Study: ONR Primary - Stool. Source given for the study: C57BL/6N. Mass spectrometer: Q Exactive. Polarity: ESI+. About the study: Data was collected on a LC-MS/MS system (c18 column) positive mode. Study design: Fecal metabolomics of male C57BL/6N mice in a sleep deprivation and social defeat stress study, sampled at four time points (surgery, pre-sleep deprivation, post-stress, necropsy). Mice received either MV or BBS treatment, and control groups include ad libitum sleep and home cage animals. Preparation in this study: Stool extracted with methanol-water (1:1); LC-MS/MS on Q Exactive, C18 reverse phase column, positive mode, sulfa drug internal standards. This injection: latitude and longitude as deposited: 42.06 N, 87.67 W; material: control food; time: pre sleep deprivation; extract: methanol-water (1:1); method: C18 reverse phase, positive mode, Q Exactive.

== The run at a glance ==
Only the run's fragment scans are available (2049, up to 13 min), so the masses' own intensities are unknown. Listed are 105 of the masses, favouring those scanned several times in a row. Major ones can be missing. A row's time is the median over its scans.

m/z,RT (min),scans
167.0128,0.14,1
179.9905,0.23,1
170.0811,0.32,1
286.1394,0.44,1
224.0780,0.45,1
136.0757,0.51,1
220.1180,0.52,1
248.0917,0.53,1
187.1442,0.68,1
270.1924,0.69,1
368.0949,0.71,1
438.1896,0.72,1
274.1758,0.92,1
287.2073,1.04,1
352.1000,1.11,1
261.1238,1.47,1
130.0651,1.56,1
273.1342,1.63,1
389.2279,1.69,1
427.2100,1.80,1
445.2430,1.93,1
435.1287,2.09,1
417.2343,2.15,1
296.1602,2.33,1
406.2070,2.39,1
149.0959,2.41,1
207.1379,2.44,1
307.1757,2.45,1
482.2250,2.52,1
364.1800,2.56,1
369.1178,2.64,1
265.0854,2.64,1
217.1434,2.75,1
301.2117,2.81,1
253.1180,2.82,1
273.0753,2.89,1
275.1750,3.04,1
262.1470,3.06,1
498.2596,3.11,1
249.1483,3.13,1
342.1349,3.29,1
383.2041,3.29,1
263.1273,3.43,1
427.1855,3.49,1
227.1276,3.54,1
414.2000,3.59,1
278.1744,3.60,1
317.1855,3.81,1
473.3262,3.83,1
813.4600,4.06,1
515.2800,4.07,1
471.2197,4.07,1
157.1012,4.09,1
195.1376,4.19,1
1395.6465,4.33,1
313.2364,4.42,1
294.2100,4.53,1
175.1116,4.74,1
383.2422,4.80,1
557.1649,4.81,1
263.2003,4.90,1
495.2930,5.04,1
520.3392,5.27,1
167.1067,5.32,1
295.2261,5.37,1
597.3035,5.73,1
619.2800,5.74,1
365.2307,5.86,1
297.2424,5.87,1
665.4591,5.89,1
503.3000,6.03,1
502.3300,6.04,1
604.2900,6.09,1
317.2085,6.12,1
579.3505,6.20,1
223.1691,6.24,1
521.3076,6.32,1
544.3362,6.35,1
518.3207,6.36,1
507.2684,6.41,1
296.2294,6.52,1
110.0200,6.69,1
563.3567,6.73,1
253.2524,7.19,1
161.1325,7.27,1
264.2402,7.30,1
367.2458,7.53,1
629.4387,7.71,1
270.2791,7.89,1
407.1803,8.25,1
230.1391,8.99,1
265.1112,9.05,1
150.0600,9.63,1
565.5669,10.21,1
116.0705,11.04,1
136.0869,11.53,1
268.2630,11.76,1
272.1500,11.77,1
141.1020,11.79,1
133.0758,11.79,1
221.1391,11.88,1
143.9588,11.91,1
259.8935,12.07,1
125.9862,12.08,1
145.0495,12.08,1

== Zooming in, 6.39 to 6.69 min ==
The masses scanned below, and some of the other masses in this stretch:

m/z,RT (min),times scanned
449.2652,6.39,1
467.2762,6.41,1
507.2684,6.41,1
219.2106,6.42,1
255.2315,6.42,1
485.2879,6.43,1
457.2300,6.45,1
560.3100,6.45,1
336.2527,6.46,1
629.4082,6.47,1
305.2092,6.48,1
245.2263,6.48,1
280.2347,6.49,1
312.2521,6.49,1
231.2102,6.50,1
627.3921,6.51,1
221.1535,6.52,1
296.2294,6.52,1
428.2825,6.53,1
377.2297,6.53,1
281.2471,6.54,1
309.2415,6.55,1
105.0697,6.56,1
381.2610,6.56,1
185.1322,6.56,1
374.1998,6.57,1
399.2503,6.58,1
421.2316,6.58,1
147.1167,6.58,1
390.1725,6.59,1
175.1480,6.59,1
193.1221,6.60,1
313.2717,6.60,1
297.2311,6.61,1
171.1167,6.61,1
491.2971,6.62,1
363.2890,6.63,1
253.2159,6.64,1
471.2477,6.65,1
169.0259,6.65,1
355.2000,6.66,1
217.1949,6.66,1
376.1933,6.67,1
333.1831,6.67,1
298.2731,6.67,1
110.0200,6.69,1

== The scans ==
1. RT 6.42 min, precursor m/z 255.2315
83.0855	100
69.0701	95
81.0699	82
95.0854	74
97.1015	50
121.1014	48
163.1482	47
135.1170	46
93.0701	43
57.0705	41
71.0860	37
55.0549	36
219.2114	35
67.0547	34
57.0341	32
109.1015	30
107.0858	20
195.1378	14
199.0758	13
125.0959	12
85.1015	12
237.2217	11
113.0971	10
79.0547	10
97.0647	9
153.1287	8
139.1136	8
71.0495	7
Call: Composition C16H31O2+; not identified further. Estimated probability 1.00. Class: Fatty Acyls.
Annotated peaks:
  55.0549 = C4H7+
  57.0341 = C3H5O+ loss of C13H26O
  57.0705 = C4H9+ loss of C12H22O2
  67.0547 = C5H7+ loss of C11H24O2
  69.0701 = C5H9+ loss of C11H22O2
  71.0495 = C4H7O+ loss of C12H24O
  71.0860 = C5H11+ loss of C11H20O2
  79.0547 = C6H7+
  81.0699 = C6H9+ loss of C10H22O2
  83.0855 = C6H11+ loss of C10H20O2
  85.1015 = C6H13+ loss of C10H18O2
  93.0701 = C7H9+
  95.0854 = C7H11+ loss of C9H20O2
  97.0647 = C6H9O+ loss of C10H22O
  97.1015 = C7H13+ loss of C9H18O2
  107.0858 = C8H11+
  109.1015 = C8H13+ loss of C8H18O2
  121.1014 = C9H13+
  125.0959 = C8H13O+ loss of C8H18O
  135.1170 = C10H15+
  219.2114 = C16H27+ loss of 2 H2O
  237.2217 = C16H29O+ loss of H2O

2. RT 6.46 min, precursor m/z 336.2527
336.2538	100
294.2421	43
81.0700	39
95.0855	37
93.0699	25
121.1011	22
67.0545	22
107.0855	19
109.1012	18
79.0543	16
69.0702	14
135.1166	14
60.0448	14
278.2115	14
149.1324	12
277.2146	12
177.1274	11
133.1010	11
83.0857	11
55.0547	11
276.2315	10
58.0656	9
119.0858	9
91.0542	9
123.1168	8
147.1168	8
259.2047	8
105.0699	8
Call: Composition C20H34NO3+; not identified further. Estimated probability 1.00.
Annotated peaks:
  55.0547 = C4H7+
  58.0656 = C3H8N+
  60.0448 = C2H6NO+
  67.0545 = C5H7+
  69.0702 = C5H9+
  79.0543 = C6H7+
  81.0700 = C6H9+
  83.0857 = C6H11+
  91.0542 = C7H7+
  93.0699 = C7H9+
  95.0855 = C7H11+
  105.0699 = C8H9+
  107.0855 = C8H11+
  109.1012 = C8H13+
  119.0858 = C9H11+
  121.1011 = C9H13+
  123.1168 = C9H15+
  133.1010 = C10H13+
  135.1166 = C10H15+
  147.1168 = C11H15+ loss of C9H19NO3
  149.1324 = C11H17+ loss of C9H17NO3
  177.1274 = C12H17O+ loss of C8H17NO2
  259.2047 = C18H27O+ loss of C2H7NO2
  276.2315 = C18H30NO+ loss of C2H4O2
  278.2115 = C17H28NO2+ loss of C3H6O
  294.2421 = C18H32NO2+ loss of C2H2O
  336.2538 = C20H34NO3+ precursor

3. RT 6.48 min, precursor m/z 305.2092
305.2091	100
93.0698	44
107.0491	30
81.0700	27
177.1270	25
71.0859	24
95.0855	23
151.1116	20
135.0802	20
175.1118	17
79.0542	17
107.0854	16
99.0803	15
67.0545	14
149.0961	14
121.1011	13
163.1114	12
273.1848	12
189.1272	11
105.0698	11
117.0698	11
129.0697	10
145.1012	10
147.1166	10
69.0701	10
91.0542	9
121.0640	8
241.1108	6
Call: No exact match. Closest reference: FA 18:4 ([M+H]+ 277.2162), shifted by +27.9949 (+CO). So [M+H]+ of C19H28O3. The link is tentative.
Annotated peaks:
  67.0545 = C5H7+
  69.0701 = C5H9+
  71.0859 = C5H11+
  79.0542 = C6H7+
  81.0700 = C6H9+
  91.0542 = C7H7+
  93.0698 = C7H9+
  95.0855 = C7H11+
  99.0803 = C6H11O+
  105.0698 = C8H9+
  107.0491 = C7H7O+ loss of C12H22O2
  107.0854 = C8H11+ loss of C11H18O3
  117.0698 = C9H9+ loss of C10H20O3
  121.0640 = C8H9O+ loss of C11H20O2
  121.1011 = C9H13+ loss of C10H16O3
  135.0802 = C9H11O+ loss of C10H18O2
  145.1012 = C11H13+ loss of C8H16O3
  147.1166 = C11H15+ loss of C8H14O3
  149.0961 = C10H13O+ loss of C9H16O2
  151.1116 = C10H15O+ loss of C9H14O2
  163.1114 = C11H15O+ loss of C8H14O2
  175.1118 = C12H15O+ loss of C7H14O2
  177.1270 = C12H17O+ loss of C7H12O2
  189.1272 = C13H17O+ loss of C6H12O2
  305.2091 = C19H29O3+ precursor

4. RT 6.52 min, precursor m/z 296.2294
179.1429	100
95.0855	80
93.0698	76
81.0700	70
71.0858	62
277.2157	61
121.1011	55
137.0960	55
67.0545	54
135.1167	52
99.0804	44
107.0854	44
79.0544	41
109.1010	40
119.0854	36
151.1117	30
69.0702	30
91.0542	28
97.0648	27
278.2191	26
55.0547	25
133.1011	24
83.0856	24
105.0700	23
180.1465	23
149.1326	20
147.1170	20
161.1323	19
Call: A weak lead: FA 18:3;O, C18H30O3, [M+H]+. What was isolated is the M+1 isotope of that ion. Estimated probability 0.51.

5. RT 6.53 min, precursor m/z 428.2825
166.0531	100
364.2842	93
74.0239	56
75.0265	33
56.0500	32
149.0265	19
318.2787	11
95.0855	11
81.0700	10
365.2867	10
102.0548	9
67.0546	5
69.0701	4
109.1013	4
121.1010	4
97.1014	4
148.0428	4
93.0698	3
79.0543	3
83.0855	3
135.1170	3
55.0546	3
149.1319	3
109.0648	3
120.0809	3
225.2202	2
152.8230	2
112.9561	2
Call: C23H42NO4S+; most likely C23H41NO4S as [M+H]+. No structure assigned. Estimated probability 0.97. Class: Carboxylic acids and derivatives.
Annotated peaks:
  56.0500 = C3H6N+
  67.0546 = C5H7+
  69.0701 = C5H9+
  74.0239 = C2H4NO2+
  75.0265 = C3H7S+
  81.0700 = C6H9+
  95.0855 = C7H11+
  102.0548 = C4H8NO2+
  109.1013 = C8H13+
  121.1010 = C9H13+
  149.0265 = C5H9O3S+
  166.0531 = C5H12NO3S+
  318.2787 = C21H36NO+ loss of C2H6O3S
  364.2842 = C22H38NO3+ loss of CH4OS

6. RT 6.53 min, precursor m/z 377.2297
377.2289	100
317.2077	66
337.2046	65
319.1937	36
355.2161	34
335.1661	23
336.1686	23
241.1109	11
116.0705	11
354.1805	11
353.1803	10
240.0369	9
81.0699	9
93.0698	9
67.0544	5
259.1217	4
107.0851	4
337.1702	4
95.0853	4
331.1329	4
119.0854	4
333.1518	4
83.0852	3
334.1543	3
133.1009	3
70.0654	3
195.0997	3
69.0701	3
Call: Best ion formula, uncertain: C20H34NaO5+. Another ion of the same compound would help confirm this. Much of the strong signal is not assigned to this ion.

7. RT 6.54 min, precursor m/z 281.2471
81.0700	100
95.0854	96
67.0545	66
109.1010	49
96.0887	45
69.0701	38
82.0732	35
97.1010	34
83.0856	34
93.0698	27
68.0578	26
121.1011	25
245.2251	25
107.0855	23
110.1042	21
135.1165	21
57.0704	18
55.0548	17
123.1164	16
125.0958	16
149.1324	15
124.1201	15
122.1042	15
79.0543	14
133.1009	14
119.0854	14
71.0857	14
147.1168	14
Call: A weak lead: FA 18:1;O, C18H34O3, [M+H-H2O]+. Estimated probability 0.55.
Annotated peaks:
  55.0548 = C4H7+
  57.0704 = C4H9+
  67.0545 = C5H7+
  69.0701 = C5H9+
  71.0857 = C5H11+
  79.0543 = C6H7+
  81.0700 = C6H9+
  83.0856 = C6H11+ loss of C12H22O2
  93.0698 = C7H9+ loss of C11H24O2
  95.0854 = C7H11+ loss of C11H22O2
  97.1010 = C7H13+ loss of C11H20O2
  107.0855 = C8H11+ loss of C10H22O2
  109.1010 = C8H13+ loss of C10H20O2
  119.0854 = C9H11+
  121.1011 = C9H13+ loss of C9H20O2
  123.1164 = C9H15+ loss of C9H18O2
  125.0958 = C8H13O+ loss of C10H20O
  133.1009 = C10H13+
  135.1165 = C10H15+ loss of C8H18O2
  147.1168 = C11H15+
  149.1324 = C11H17+ loss of C7H16O2

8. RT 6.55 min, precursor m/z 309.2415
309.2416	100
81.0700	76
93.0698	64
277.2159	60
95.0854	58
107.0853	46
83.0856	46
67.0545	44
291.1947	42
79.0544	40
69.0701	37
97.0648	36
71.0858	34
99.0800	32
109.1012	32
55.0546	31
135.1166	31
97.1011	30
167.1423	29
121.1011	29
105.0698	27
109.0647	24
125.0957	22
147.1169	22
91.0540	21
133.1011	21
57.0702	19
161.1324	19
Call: A weak lead: FA 18:3;O methyl ester, C19H32O3, [M+H]+. Estimated probability 0.62.
Annotated peaks:
  55.0546 = C4H7+
  57.0702 = C4H9+
  67.0545 = C5H7+
  69.0701 = C5H9+
  71.0858 = C5H11+
  79.0544 = C6H7+
  81.0700 = C6H9+
  83.0856 = C6H11+
  91.0540 = C7H7+
  93.0698 = C7H9+
  95.0854 = C7H11+
  97.0648 = C6H9O+
  97.1011 = C7H13+
  99.0800 = C6H11O+
  105.0698 = C8H9+
  107.0853 = C8H11+
  109.0647 = C7H9O+
  109.1012 = C8H13+
  121.1011 = C9H13+ loss of C10H20O3
  125.0957 = C8H13O+ loss of C11H20O2
  133.1011 = C10H13+ loss of C9H20O3
  135.1166 = C10H15+ loss of C9H18O3
  147.1169 = C11H15+ loss of C8H18O3
  161.1324 = C12H17+ loss of C7H16O3
  167.1423 = C11H19O+ loss of C8H14O2
  277.2159 = C18H29O2+ loss of CH4O
  309.2416 = C19H33O3+ precursor

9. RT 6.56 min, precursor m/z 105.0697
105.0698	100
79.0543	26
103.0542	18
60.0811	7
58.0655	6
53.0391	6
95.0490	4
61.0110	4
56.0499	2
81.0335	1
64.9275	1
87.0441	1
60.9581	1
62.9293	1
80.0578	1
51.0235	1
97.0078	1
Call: Composition C8H9+; not identified further.

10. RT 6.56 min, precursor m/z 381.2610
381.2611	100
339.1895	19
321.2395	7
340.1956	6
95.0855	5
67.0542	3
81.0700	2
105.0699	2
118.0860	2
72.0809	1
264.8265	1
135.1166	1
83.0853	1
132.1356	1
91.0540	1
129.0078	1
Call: Composition C20H38NaO5+; not identified further. Another ion of the same compound would help confirm this.

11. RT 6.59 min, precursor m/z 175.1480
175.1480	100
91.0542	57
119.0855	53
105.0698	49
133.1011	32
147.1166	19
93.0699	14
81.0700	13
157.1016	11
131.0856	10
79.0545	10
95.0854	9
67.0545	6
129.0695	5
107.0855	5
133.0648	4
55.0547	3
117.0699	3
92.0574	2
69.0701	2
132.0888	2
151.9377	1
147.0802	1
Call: Composition C13H19+; not identified further. Estimated probability 1.00.
Annotated peaks:
  55.0547 = C4H7+ loss of C9H12
  67.0545 = C5H7+ loss of C8H12
  79.0545 = C6H7+ loss of C7H12
  81.0700 = C6H9+ loss of C7H10
  91.0542 = C7H7+ loss of C6H12
  93.0699 = C7H9+ loss of C6H10
  95.0854 = C7H11+ loss of C6H8
  105.0698 = C8H9+ loss of C5H10
  107.0855 = C8H11+ loss of C5H8
  117.0699 = C9H9+ loss of C4H10
  119.0855 = C9H11+ loss of C4H8
  131.0856 = C10H11+ loss of C3H8
  133.1011 = C10H13+ loss of C3H6
  147.1166 = C11H15+ loss of C2H4
  175.1480 = C13H19+ precursor

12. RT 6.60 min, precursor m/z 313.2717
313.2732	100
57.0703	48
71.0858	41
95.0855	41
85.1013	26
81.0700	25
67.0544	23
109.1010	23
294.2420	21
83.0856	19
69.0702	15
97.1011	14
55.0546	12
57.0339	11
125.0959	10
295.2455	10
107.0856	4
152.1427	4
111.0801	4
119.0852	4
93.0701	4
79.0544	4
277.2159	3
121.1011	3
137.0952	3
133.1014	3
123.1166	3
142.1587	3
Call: Composition C19H37O3+; not identified further. Estimated probability 1.00. Class: Glycerolipids.
Annotated peaks:
  55.0546 = C4H7+
  57.0339 = C3H5O+
  57.0703 = C4H9+
  67.0544 = C5H7+
  69.0702 = C5H9+
  71.0858 = C5H11+
  79.0544 = C6H7+
  81.0700 = C6H9+
  83.0856 = C6H11+
  85.1013 = C6H13+
  93.0701 = C7H9+
  95.0855 = C7H11+
  97.1011 = C7H13+
  107.0856 = C8H11+
  109.1010 = C8H13+
  111.0801 = C7H11O+
  119.0852 = C9H11+
  121.1011 = C9H13+
  123.1166 = C9H15+ loss of C10H22O3
  125.0959 = C8H13O+ loss of C11H24O2
  133.1014 = C10H13+
  137.0952 = C9H13O+
  313.2732 = C19H37O3+ precursor

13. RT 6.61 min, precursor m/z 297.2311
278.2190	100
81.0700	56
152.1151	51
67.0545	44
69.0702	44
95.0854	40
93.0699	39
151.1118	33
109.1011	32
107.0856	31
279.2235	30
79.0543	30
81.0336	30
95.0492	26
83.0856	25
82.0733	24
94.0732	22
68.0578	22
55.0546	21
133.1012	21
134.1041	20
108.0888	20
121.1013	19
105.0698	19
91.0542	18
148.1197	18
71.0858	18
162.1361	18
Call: Low-mass fragments fit 133.1012 C10H13+, 121.1013 C9H13+, 109.1011 C8H13+, 107.0856 C8H11+, 105.0698 C8H9+, 95.0854 C7H11+, 95.0492 C6H7O+, 93.0699 C7H9+, 91.0542 C7H7+, 83.0856 C6H11+, 81.0700 C6H9+, 81.0336 C5H5O+, 79.0543 C6H7+, 71.0858 C5H11+, 69.0702 C5H9+, 67.0545 C5H7+, 55.0546 C4H7+. Possible markers: 91.0542 (benzyl or tropylium). Formula: undetermined. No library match.

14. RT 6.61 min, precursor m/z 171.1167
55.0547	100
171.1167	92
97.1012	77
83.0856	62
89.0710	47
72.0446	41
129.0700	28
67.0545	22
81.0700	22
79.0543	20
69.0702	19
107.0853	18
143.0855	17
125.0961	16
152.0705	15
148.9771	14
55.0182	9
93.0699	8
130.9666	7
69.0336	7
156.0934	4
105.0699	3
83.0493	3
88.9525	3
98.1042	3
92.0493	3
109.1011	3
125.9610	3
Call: Best ion formula, uncertain: C13H15+. Estimated probability 0.77.
Annotated peaks:
  55.0547 = C4H7+ loss of C9H8
  67.0545 = C5H7+ loss of C8H8
  69.0702 = C5H9+ loss of C8H6
  79.0543 = C6H7+ loss of C7H8
  81.0700 = C6H9+ loss of C7H6
  83.0856 = C6H11+ loss of C7H4
  93.0699 = C7H9+ loss of C6H6
  107.0853 = C8H11+ loss of C5H4
  129.0700 = C10H9+ loss of C3H6
  143.0855 = C11H11+ loss of C2H4
  171.1167 = C13H15+ precursor

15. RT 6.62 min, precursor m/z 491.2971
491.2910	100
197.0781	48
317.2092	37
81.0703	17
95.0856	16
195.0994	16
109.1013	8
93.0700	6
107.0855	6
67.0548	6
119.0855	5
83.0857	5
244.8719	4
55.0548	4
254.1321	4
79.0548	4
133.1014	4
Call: Low-mass fragments fit 133.1014 C10H13+, 119.0855 C9H11+, 109.1013 C8H13+, 107.0855 C8H11+, 95.0856 C7H11+, 93.0700 C7H9+, 83.0857 C6H11+, 81.0703 C6H9+, 79.0548 C6H7+, 67.0548 C5H7+, 55.0548 C4H7+. Tentative formulas, best first: C26H44NaO7+ 0.38. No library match.

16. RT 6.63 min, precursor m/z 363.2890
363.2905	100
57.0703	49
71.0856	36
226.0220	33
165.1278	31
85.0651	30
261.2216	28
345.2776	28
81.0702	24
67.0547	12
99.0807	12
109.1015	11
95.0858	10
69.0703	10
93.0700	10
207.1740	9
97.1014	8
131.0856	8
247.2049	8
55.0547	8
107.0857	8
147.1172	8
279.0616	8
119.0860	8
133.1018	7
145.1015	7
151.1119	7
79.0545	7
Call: Best ion formula, uncertain: C23H39O3+. Estimated probability 0.89.
Annotated peaks:
  55.0547 = C4H7+
  57.0703 = C4H9+
  67.0547 = C5H7+
  69.0703 = C5H9+
  71.0856 = C5H11+
  79.0545 = C6H7+
  81.0702 = C6H9+
  85.0651 = C5H9O+
  93.0700 = C7H9+
  95.0858 = C7H11+
  97.1014 = C7H13+
  99.0807 = C6H11O+
  107.0857 = C8H11+
  109.1015 = C8H13+
  119.0860 = C9H11+
  131.0856 = C10H11+
  133.1018 = C10H13+
  145.1015 = C11H13+
  147.1172 = C11H15+
  151.1119 = C10H15O+
  165.1278 = C11H17O+ loss of C12H22O2
  207.1740 = C14H23O+ loss of C9H16O2
  247.2049 = C17H27O+ loss of C6H12O2
  261.2216 = C18H29O+ loss of C5H10O2
  345.2776 = C23H37O2+ loss of H2O
  363.2905 = C23H39O3+ precursor

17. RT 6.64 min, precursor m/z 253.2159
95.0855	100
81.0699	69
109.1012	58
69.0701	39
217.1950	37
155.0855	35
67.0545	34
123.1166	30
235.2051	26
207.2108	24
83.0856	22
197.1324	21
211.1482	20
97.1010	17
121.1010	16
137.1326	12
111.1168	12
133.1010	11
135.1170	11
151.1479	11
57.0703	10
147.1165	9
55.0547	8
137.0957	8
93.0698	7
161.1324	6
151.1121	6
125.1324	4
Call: Composition C16H29O2+; not identified further. Estimated probability 1.00.
Annotated peaks:
  55.0547 = C4H7+ loss of C12H22O2
  57.0703 = C4H9+ loss of C12H20O2
  67.0545 = C5H7+ loss of C11H22O2
  69.0701 = C5H9+ loss of C11H20O2
  81.0699 = C6H9+ loss of C10H20O2
  83.0856 = C6H11+ loss of C10H18O2
  93.0698 = C7H9+ loss of C9H20O2
  95.0855 = C7H11+ loss of C9H18O2
  97.1010 = C7H13+ loss of C9H16O2
  109.1012 = C8H13+ loss of C8H16O2
  111.1168 = C8H15+ loss of C8H14O2
  121.1010 = C9H13+ loss of C7H16O2
  123.1166 = C9H15+ loss of C7H14O2
  133.1010 = C10H13+
  135.1170 = C10H15+ loss of C6H14O2
  137.0957 = C9H13O+ loss of C7H16O
  137.1326 = C10H17+ loss of C6H12O2
  151.1121 = C10H15O+ loss of C6H14O
  151.1479 = C11H19+ loss of C5H10O2
  207.2108 = C15H27+ loss of CH2O2
  217.1950 = C16H25+ loss of 2 H2O
  235.2051 = C16H27O+ loss of H2O

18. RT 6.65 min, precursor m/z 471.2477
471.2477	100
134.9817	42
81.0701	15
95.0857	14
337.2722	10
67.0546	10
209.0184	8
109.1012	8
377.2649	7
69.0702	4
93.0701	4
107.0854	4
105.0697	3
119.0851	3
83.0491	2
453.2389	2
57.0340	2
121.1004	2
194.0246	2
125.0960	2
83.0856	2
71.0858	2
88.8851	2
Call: Tentatively CCCCCC=CCC=CCCCCCCCC(=O)OCC(O)COP(=O)(O)OC or a related isomer (C22H41O7P, [M+Na]+). Estimated probability 0.56. Class: Glycerophospholipids.
Annotated peaks:
  57.0340 = C3H5O+
  67.0546 = C5H7+
  69.0702 = C5H9+
  81.0701 = C6H9+
  83.0491 = C5H7O+
  83.0856 = C6H11+
  93.0701 = C7H9+
  95.0857 = C7H11+
  105.0697 = C8H9+
  107.0854 = C8H11+
  109.1012 = C8H13+
  119.0851 = C9H11+
  121.1004 = C9H13+
  125.0960 = C8H13O+
  134.9817 = CH5NaO4P+
  209.0184 = C4H11NaO6P+
  377.2649 = C21H38NaO4+ loss of CH3O3P
  453.2389 = C22H39NaO6P+ loss of H2O
  471.2477 = C22H41NaO7P+ precursor

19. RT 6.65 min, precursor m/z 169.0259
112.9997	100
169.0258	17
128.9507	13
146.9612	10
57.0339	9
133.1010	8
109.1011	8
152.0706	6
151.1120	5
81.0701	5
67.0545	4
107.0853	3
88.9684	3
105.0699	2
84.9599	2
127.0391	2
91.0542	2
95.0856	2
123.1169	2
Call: C4H10O5P+; most likely C4H9O5P as [M+H]+. No structure assigned. Estimated probability 0.87. Class: Organic phosphoric acids and derivatives.
Annotated peaks:
  57.0339 = C3H5O+ loss of CH5O4P
  112.9997 = CH6O4P+ loss of C3H4O
  169.0258 = C4H10O5P+ precursor
Ranked candidates for C4H9O5P [M+H]+:
  methyl oxiran-2-ylmethyl hydrogen phosphate, COP(=O)(O)OCC1CO1 (13%)
  COP1(=O)OCC(O)CO1 (3%)
  something else (84%)

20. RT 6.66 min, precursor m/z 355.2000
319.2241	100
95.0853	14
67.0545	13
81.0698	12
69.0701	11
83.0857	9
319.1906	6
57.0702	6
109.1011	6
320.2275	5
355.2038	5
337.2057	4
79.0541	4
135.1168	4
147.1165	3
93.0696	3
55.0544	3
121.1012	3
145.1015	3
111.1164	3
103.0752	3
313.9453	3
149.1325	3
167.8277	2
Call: Mass differences fit HCl to 319.2241. Low-mass fragments fit 109.1011 C8H13+, 95.0853 C7H11+, 83.0857 C6H11+, 81.0698 C6H9+, 69.0701 C5H9+, 67.0545 C5H7+, 57.0702 C4H9+. Formula: undetermined. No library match.

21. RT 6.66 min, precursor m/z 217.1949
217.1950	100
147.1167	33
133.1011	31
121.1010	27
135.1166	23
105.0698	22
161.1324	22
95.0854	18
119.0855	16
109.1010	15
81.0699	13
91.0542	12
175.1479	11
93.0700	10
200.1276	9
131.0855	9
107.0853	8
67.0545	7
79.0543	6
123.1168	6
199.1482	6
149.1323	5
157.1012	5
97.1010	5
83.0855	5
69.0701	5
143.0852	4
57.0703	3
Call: Composition C16H25+; not identified further. Estimated probability 1.00.
Annotated peaks:
  57.0703 = C4H9+ loss of C12H16
  67.0545 = C5H7+ loss of C11H18
  69.0701 = C5H9+ loss of C11H16
  79.0543 = C6H7+ loss of C10H18
  81.0699 = C6H9+ loss of C10H16
  83.0855 = C6H11+ loss of C10H14
  91.0542 = C7H7+ loss of C9H18
  93.0700 = C7H9+ loss of C9H16
  95.0854 = C7H11+ loss of C9H14
  97.1010 = C7H13+ loss of C9H12
  105.0698 = C8H9+ loss of C8H16
  107.0853 = C8H11+ loss of C8H14
  109.1010 = C8H13+ loss of C8H12
  119.0855 = C9H11+ loss of C7H14
  121.1010 = C9H13+ loss of C7H12
  123.1168 = C9H15+ loss of C7H10
  131.0855 = C10H11+ loss of C6H14
  133.1011 = C10H13+ loss of C6H12
  135.1166 = C10H15+ loss of C6H10
  147.1167 = C11H15+ loss of C5H10
  149.1323 = C11H17+ loss of C5H8
  161.1324 = C12H17+ loss of C4H8
  175.1479 = C13H19+ loss of C3H6
  217.1950 = C16H25+ precursor

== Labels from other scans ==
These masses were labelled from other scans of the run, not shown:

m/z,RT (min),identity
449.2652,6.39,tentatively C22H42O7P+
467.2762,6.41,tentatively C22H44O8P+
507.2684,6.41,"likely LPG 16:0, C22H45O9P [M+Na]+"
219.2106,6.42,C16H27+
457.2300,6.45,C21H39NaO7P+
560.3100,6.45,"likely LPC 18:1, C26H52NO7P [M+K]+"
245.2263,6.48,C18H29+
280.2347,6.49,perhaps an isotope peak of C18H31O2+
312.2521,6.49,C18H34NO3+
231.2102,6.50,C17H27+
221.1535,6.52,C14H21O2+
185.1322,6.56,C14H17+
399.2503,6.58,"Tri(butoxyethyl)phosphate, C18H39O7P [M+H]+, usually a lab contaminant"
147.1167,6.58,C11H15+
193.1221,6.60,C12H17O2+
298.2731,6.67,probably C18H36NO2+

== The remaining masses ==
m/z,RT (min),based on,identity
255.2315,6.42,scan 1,C16H31O2+
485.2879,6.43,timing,probably [M+H]+ of the molecule that gives 507.2684 (likely LPG 16:0)
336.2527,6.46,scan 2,C20H34NO3+
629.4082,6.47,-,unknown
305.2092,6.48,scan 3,probably C19H28O3 [M+H]+
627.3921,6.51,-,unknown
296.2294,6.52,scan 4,perhaps an isotope peak of C18H31O3+
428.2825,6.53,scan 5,probably C23H41NO4S [M+H]+
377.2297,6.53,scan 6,tentatively C20H34NaO5+ (the spectrum may be mixed)
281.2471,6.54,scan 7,"tentatively FA 18:1;O, C18H34O3 [M+H-H2O]+"
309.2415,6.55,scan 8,"tentatively FA 18:3;O methyl ester, C19H32O3 [M+H]+"
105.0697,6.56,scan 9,probably C8H9+
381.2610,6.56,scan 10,probably C20H38NaO5+
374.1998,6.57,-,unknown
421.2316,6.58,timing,"probably [M+Na]+ of the molecule that gives 399.2503 (Tri(butoxyethyl)phosphate), usually a lab contaminant"
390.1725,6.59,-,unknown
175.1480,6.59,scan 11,C13H19+
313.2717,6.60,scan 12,C19H37O3+
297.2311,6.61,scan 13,unknown
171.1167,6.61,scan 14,tentatively C13H15+
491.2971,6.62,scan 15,unknown
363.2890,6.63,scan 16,tentatively C23H39O3+
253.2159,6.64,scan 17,C16H29O2+
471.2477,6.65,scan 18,"tentatively CCCCCC=CCC=CCCCCCCCC(=O)OCC(O)COP(=O)(O)OC or an isomer, C22H41O7P [M+Na]+"
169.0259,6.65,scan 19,probably C4H9O5P [M+H]+
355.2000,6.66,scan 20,unknown
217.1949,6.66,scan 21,C16H25+
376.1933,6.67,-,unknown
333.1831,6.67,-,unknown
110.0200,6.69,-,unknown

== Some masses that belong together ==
- At 6.41 min, 2 masses probably come from one molecule, likely LPG 16:0 (C22H45O9P): 507.2684 [M+Na]+ and 485.2879 [M+H]+.
- At 6.58 min, 2 masses probably come from one molecule, Tri(butoxyethyl)phosphate (C18H39O7P), usually a lab contaminant: 399.2503 [M+H]+ and 421.2316 [M+Na]+.